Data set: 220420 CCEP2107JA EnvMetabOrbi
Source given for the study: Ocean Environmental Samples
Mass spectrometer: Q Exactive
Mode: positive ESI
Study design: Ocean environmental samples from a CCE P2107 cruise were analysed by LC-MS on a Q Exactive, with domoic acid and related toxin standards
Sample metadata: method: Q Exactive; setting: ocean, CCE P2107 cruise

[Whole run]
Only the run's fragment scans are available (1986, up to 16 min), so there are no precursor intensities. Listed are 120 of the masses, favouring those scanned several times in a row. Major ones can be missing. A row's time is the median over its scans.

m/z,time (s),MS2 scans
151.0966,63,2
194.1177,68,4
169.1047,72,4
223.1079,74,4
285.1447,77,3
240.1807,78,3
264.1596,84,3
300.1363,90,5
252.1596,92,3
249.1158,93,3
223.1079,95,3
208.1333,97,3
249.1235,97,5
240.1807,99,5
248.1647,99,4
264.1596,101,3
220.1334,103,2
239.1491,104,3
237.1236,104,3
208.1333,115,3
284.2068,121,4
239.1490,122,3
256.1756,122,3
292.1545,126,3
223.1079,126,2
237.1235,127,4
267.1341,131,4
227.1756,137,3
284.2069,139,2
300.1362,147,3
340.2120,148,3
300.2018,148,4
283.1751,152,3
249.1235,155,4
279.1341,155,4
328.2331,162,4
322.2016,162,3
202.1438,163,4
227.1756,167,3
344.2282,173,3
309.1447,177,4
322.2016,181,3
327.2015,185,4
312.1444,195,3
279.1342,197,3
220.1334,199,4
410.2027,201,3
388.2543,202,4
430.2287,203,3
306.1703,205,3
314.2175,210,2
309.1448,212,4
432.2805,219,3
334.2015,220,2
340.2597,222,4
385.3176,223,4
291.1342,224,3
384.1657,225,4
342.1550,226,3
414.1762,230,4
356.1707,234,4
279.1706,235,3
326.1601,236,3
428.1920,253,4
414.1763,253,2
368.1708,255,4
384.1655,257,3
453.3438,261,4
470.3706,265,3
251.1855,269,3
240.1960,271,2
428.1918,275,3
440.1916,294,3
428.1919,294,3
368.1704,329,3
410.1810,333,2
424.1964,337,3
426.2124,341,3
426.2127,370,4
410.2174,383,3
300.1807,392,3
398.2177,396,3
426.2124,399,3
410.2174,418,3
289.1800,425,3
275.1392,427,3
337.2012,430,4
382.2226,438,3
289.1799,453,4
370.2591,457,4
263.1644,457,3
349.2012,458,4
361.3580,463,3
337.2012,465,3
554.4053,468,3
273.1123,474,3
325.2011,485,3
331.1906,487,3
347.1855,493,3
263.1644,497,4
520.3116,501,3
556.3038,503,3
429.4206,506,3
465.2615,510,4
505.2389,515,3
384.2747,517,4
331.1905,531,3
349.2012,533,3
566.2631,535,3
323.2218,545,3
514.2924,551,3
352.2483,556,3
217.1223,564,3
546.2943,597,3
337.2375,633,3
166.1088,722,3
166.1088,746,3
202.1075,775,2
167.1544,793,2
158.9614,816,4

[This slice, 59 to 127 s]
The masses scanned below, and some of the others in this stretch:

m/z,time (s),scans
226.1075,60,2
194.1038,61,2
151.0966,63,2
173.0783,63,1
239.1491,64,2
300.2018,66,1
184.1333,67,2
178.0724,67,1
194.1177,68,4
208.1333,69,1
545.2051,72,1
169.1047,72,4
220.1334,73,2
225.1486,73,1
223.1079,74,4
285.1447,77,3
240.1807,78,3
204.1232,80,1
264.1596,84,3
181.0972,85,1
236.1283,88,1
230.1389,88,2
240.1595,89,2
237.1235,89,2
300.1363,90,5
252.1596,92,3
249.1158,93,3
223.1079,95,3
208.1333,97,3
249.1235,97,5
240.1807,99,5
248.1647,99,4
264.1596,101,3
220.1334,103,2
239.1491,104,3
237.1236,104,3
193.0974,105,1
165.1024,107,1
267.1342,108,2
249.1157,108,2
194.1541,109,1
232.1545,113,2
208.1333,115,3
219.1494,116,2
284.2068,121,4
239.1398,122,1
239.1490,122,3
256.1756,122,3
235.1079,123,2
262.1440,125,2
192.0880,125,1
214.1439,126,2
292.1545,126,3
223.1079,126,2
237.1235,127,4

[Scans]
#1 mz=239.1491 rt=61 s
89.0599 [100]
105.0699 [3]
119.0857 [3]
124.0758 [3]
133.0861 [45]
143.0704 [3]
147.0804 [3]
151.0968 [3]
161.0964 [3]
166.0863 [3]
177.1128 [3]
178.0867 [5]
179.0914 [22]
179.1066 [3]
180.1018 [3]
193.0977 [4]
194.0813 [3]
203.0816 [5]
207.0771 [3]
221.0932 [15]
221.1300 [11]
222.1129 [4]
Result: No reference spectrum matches. Ranked ion formulas (unconfirmed): C10H23O6+ 0.61. Top candidate: [M+H]+ of C10H22O6. Under C10H23O6+: assigned ions: 179.0914 C7H15O5+, 89.0599 C4H9O2+.

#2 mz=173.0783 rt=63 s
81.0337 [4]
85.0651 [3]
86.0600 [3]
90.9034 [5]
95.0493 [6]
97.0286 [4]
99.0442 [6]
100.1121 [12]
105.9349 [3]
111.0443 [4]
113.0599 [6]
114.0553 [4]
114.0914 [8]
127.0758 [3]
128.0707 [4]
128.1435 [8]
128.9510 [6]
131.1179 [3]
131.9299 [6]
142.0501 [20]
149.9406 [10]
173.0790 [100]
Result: Best ion formula, uncertain: C6H14NaO4+.

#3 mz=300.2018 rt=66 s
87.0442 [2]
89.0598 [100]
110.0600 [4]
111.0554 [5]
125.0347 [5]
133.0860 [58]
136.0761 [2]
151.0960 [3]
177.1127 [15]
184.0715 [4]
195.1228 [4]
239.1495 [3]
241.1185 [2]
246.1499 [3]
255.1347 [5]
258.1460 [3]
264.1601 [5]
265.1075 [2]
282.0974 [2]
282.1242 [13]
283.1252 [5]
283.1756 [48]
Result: [M+NH4]+ of C12H26O7: Hexaethylene glycol, OCCOCCOCCOCCOCCOCCO, or an isomer much like it. Estimated probability 0.92. Likely class: Organooxygen compounds.
Ranked candidates for C12H26O7 [M+NH4]+:
Hexaethylene glycol, OCCOCCOCCOCCOCCOCCO 0.46
none of these 0.54
Peak assignments:
89.0598: C4H9O2+
283.1756: C12H27O7+

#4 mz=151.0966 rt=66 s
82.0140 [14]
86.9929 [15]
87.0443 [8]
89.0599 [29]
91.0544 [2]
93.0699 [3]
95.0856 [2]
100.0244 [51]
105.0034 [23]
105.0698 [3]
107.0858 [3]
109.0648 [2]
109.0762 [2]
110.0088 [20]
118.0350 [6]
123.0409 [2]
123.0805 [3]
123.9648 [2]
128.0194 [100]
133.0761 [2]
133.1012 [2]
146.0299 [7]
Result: The ion is C6H15O4+. Some main peaks are unassigned, so the spectrum may be mixed.

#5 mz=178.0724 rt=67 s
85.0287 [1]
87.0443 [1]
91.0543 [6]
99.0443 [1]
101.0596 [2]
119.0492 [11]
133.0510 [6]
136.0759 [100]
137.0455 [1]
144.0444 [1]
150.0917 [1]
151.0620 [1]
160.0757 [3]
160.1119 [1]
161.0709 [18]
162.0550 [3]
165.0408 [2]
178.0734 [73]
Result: Best ion formula, uncertain: C7H8N5O+. The call may need more than this one scan.

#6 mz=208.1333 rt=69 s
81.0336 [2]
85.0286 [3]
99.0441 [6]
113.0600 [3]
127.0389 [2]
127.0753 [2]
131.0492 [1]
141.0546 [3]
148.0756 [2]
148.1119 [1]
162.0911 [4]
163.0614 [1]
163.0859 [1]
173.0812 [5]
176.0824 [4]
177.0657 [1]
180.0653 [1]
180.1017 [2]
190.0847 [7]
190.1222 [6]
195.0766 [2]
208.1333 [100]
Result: The ion is C12H18NO2+. Estimated probability 1.00.
Peak assignments:
81.0336: C5H5O+
85.0286: C4H5O2+
99.0441: C5H7O2+
113.0600: C6H9O2+
127.0753: C7H11O2+
131.0492: C9H7O+
148.0756: C9H10NO+
148.1119: C10H14N+
162.0911: C10H12NO+
176.0824: C11H12O2+•
180.1017: C10H14NO2+
190.1222: C12H16NO+
208.1333: C12H18NO2+ (precursor)

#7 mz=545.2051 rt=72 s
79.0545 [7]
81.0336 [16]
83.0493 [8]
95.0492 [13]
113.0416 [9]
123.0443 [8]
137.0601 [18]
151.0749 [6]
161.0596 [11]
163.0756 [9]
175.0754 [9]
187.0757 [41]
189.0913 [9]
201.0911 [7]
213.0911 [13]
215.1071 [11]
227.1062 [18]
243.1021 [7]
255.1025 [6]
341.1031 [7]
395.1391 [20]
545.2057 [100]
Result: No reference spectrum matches. No confident formula. By mass alone: 137.0601 C8H9O2+, 123.0443 C7H7O2+, 95.0492 C6H7O+, 83.0493 C5H7O+, 81.0336 C5H5O+, 79.0545 C6H7+.

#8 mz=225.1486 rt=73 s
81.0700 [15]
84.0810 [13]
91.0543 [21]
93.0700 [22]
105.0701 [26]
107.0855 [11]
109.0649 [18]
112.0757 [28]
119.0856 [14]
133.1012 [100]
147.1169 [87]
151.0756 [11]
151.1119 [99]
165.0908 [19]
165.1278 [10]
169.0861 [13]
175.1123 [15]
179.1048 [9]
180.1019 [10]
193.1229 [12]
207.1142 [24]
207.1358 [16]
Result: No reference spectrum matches. No confident formula. Mass differences fit CH4O to 193.1229, C4H8 to 169.0861. By mass alone: 169.0861 C9H13O3+, 165.1278 C11H17O+, 151.1119 C10H15O+, 151.0756 C9H11O2+, 147.1169 C11H15+, 119.0856 C9H11+, 109.0649 C7H9O+, 107.0855 C8H11+, 105.0701 C8H9+, 93.0700 C7H9+, 91.0543 C7H7+, 81.0700 C6H9+. Often a marker: 91.0543 (benzyl or tropylium); isomers are possible.

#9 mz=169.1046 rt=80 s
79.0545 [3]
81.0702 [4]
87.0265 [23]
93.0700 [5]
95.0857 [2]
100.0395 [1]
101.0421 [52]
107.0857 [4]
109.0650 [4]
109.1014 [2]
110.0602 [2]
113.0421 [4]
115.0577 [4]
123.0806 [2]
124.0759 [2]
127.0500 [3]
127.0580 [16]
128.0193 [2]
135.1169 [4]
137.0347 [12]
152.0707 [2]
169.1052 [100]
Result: The ion is C10H17S+. Estimated probability 0.99.
Peak assignments:
79.0545: C6H7+
81.0702: C6H9+
87.0265: C4H7S+
93.0700: C7H9+
101.0421: C5H9S+
107.0857: C8H11+
113.0421: C6H9S+
115.0577: C6H11S+
127.0580: C7H11S+
135.1169: C10H15+
169.1052: C10H17S+ (precursor)

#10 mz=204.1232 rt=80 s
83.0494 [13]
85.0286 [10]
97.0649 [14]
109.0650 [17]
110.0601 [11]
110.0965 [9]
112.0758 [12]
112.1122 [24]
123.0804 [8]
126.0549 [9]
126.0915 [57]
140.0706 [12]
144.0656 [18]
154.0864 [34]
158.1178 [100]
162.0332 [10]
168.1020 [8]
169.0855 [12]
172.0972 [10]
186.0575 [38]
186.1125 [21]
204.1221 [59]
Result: The ion is C9H18NO4+. Estimated probability 1.00.
Peak assignments:
83.0494: C5H7O+
85.0286: C4H5O2+
97.0649: C6H9O+
109.0650: C7H9O+
110.0601: C6H8NO+
110.0965: C7H12N+
112.0758: C6H10NO+
112.1122: C7H14N+
123.0804: C8H11O+
126.0549: C6H8NO2+
126.0915: C7H12NO+
140.0706: C7H10NO2+
144.0656: C6H10NO3+
154.0864: C8H12NO2+
158.1178: C8H16NO2+
168.1020: C9H14NO2+
169.0855: C9H13O3+
172.0972: C8H14NO3+
186.1125: C9H16NO3+
204.1221: C9H18NO4+ (precursor)

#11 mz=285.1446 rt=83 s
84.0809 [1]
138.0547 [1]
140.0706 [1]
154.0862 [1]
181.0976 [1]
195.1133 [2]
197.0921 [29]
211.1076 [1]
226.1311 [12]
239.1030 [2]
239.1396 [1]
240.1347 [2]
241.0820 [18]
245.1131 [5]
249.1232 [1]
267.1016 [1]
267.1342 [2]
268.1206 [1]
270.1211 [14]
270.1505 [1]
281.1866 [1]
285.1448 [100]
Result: Best structure, with high confidence: Palythene, CC=CNC1=C(OC)C(=NCC(=O)O)CC(O)(CO)C1 (C13H20N2O5, [M+H]+). Estimated probability 0.96. Likely class: Carboxylic acids and derivatives.
Ranked candidates for C13H20N2O5 [M+H]+:
Palythene, CC=CNC1=C(OC)C(=NCC(=O)O)CC(O)(CO)C1 0.96
none of these 0.04
Peak assignments:
195.1133: C10H15N2O2+
197.0921: C9H13N2O3+
226.1311: C11H18N2O3+•
239.1030: C11H15N2O4+
241.0820: C10H13N2O5+
245.1131: C10H17N2O5+
267.1342: C13H19N2O4+
270.1211: C12H18N2O5+•
285.1448: C13H21N2O5+ (precursor)

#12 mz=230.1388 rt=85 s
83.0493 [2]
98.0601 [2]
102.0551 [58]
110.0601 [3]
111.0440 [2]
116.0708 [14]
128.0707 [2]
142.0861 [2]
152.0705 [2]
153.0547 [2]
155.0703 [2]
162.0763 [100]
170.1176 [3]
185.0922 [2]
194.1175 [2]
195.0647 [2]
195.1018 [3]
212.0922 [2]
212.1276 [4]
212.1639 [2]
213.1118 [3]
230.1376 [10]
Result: C11H20NO4+; most likely C11H19NO4 as [M+H]+. No structure assigned. Estimated probability 0.89. Likely class: Carboxylic acids and derivatives.
Peak assignments:
102.0551: C4H8NO2+
116.0708: C5H10NO2+
162.0763: C6H12NO4+
212.1276: C11H18NO3+
230.1376: C11H20NO4+ (precursor)

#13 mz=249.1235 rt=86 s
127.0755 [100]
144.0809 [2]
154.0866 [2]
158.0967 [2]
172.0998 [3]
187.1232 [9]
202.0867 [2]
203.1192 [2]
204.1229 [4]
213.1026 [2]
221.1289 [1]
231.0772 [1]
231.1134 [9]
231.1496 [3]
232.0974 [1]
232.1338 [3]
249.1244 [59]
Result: The ion is C13H17N2O3+. Estimated probability 0.99.
Peak assignments:
127.0755: C7H11O2+
187.1232: C12H15N2+
231.1134: C13H15N2O2+
249.1244: C13H17N2O3+ (precursor)

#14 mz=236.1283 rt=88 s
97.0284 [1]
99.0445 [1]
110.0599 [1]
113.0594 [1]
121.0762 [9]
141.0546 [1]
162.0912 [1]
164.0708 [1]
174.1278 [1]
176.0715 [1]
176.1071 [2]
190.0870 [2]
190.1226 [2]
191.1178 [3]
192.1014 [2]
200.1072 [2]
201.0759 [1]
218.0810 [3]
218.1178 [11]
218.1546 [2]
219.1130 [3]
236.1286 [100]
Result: The ion is C13H18NO3+. Estimated probability 0.99.
Peak assignments:
97.0284: C5H5O2+
99.0445: C5H7O2+
110.0599: C6H8NO+
113.0594: C6H9O2+
141.0546: C7H9O3+
162.0912: C10H12NO+
164.0708: C9H10NO2+
174.1278: C12H16N+
176.0715: C10H10NO2+
176.1071: C11H14NO+
190.0870: C11H12NO2+
190.1226: C12H16NO+
192.1014: C11H14NO2+
200.1072: C13H14NO+
218.1178: C13H16NO2+
236.1286: C13H18NO3+ (precursor)

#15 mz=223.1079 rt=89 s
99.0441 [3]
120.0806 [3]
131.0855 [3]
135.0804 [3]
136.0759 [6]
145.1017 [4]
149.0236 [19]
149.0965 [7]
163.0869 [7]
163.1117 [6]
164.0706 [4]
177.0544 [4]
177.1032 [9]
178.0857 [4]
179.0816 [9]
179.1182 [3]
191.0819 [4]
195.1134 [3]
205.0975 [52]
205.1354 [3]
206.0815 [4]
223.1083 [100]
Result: The ion is C11H15N2O3+. Estimated probability 1.00.
Peak assignments:
99.0441: C5H7O2+
120.0806: C8H10N+
131.0855: C10H11+
135.0804: C9H11O+
136.0759: C8H10NO+
149.0236: C8H5O3+
149.0965: C10H13O+
163.0869: C9H11N2O+
164.0706: C9H10NO2+
177.0544: C10H9O3+
177.1032: C10H13N2O+
178.0857: C10H12NO2+
179.0816: C9H11N2O2+
179.1182: C10H15N2O+
191.0819: C10H11N2O2+
195.1134: C10H15N2O2+
205.0975: C11H13N2O2+
206.0815: C11H12NO3+
223.1083: C11H15N2O3+ (precursor)

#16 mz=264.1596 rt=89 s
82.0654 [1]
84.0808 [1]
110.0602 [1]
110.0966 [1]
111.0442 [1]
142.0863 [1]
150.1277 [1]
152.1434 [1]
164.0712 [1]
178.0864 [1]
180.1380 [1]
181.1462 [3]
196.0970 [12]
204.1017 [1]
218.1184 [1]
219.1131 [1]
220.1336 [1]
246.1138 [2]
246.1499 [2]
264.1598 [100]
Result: The ion is C15H22NO3+. Estimated probability 1.00.
Peak assignments:
82.0654: C5H8N+
84.0808: C5H10N+
110.0602: C6H8NO+
110.0966: C7H12N+
111.0442: C6H7O2+
142.0863: C7H12NO2+
150.1277: C10H16N+
152.1434: C10H18N+
164.0712: C9H10NO2+
178.0864: C10H12NO2+
180.1380: C11H18NO+
196.0970: C10H14NO3+
204.1017: C12H14NO2+
218.1184: C13H16NO2+
220.1336: C13H18NO2+
246.1499: C15H20NO2+
264.1598: C15H22NO3+ (precursor)

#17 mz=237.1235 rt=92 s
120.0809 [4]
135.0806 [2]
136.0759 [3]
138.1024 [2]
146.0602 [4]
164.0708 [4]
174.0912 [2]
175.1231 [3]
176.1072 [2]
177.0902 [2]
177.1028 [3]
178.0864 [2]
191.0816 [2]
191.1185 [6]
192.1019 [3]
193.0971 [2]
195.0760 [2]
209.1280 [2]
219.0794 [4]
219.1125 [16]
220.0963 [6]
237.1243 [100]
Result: The ion is C12H17N2O3+. Estimated probability 1.00.
Peak assignments:
120.0809: C8H10N+
135.0806: C9H11O+
136.0759: C8H10NO+
146.0602: C9H8NO+
164.0708: C9H10NO2+
174.0912: C11H12NO+
175.1231: C11H15N2+
176.1072: C11H14NO+
177.0902: C11H13O2+
177.1028: C10H13N2O+
178.0864: C10H12NO2+
191.0816: C10H11N2O2+
191.1185: C11H15N2O+
192.1019: C11H14NO2+
193.0971: C10H13N2O2+
195.0760: C9H11N2O3+
209.1280: C11H17N2O2+
219.1125: C12H15N2O2+
220.0963: C12H14NO3+
237.1243: C12H17N2O3+ (precursor)

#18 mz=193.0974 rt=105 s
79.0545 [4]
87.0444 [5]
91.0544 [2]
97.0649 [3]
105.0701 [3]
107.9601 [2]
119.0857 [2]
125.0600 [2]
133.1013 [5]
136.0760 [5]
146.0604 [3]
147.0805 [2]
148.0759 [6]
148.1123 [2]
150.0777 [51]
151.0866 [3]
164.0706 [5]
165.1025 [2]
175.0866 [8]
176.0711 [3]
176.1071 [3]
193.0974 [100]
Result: Best ion formula, uncertain: C10H13N2O2+.

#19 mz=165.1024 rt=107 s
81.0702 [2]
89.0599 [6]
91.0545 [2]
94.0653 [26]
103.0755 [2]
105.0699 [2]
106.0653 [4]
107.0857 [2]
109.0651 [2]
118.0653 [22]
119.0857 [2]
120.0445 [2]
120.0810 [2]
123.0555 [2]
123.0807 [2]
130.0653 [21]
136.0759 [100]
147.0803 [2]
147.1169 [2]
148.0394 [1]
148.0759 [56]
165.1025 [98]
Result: [M+H]+ of C9H12N2O, probably Kynuramine, NCCC(=O)c1ccccc1N. Estimated probability 0.80. Likely class: Organooxygen compounds.
Ranked candidates for C9H12N2O [M+H]+:
Kynuramine, NCCC(=O)c1ccccc1N 0.80
none of these 0.20
Peak assignments:
94.0653: C6H8N+ (piece *c1ccccc1N)
106.0653: C7H8N+
118.0653: C8H8N+
130.0653: C9H8N+
136.0759: C8H10NO+
148.0759: C9H10NO+
165.1025: C9H13N2O+ (precursor)

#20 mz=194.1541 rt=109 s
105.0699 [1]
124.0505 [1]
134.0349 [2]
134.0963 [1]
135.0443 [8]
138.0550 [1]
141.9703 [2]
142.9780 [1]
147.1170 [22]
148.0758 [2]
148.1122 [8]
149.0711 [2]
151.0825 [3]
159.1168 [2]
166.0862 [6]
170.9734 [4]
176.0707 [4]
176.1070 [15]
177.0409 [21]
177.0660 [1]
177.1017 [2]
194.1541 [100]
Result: C12H20NO+; most likely C12H19NO as [M+H]+. No structure assigned.

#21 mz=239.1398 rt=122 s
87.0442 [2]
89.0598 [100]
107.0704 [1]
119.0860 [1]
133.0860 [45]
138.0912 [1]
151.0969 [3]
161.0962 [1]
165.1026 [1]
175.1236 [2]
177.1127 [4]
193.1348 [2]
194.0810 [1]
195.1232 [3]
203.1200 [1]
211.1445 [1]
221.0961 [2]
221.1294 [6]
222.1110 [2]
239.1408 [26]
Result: C12H19N2O3+; most likely C12H18N2O3 as [M+H]+. No structure assigned. Estimated probability 0.86.
Ranked candidates for C12H18N2O3 [M+H]+:
Secobarbital, C=CCC1(C(C)CCC)C(O)=NC(=O)N=C1O 0.15
none of these 0.85
Peak assignments:
221.1294: C12H17N2O2+
239.1408: C12H19N2O3+ (precursor)

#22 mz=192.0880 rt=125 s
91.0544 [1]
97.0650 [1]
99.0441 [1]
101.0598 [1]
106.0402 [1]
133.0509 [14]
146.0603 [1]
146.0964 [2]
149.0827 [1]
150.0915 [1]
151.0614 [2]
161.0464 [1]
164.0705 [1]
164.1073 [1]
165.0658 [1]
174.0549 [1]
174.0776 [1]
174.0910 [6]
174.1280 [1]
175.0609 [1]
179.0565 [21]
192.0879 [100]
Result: C8H10N5O+; most likely C8H9N5O as [M+H]+. No structure assigned.

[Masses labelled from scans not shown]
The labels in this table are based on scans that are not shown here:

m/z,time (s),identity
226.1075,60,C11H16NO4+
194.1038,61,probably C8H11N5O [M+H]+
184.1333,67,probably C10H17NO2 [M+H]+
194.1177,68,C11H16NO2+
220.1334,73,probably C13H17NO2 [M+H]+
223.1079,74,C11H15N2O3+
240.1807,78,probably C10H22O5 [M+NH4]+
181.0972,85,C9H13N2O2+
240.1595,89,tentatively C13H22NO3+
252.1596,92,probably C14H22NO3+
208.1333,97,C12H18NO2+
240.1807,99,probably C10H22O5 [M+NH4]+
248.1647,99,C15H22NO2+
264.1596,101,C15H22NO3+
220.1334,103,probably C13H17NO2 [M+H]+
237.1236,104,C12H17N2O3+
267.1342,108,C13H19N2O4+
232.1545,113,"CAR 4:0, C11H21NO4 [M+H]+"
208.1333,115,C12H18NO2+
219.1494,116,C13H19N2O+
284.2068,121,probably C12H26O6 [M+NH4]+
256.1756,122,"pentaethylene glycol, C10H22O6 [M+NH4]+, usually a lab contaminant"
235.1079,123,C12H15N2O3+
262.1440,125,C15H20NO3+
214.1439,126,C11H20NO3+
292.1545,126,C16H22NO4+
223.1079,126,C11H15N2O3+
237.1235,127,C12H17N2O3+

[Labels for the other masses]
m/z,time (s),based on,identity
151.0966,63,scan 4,probably C6H15O4+ (the spectrum may be mixed)
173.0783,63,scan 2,tentatively C6H14NaO4+
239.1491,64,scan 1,no label
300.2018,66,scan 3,"Hexaethylene glycol or an isomer, C12H26O7 [M+NH4]+, usually a lab contaminant"
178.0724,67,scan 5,tentatively C7H8N5O+
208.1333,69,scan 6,C12H18NO2+
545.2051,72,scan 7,no label
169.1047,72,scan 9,C10H17S+
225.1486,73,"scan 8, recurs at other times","no label (perhaps background, or a peak's tail)"
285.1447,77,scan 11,"Palythene, C13H20N2O5 [M+H]+"
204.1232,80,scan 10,C9H18NO4+
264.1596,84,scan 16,C15H22NO3+
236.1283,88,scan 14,C13H18NO3+
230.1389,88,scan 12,probably C11H19NO4 [M+H]+
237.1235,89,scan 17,C12H17N2O3+
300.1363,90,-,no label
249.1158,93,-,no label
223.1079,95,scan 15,C11H15N2O3+
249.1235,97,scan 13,C13H17N2O3+
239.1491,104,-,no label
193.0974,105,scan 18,tentatively C10H13N2O2+
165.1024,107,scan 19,"likely Kynuramine, C9H12N2O [M+H]+"
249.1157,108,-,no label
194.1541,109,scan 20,probably C12H19NO [M+H]+
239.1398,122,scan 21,probably C12H18N2O3 [M+H]+
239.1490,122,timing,"probably [M+H]+ of the molecule that gives 256.1756 (pentaethylene glycol), usually a lab contaminant"
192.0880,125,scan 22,probably C8H9N5O [M+H]+

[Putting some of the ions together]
- At 122 s, 2 masses probably come from one molecule, pentaethylene glycol (C10H22O6), usually a lab contaminant: 256.1756 [M+NH4]+ and 239.1490 [M+H]+.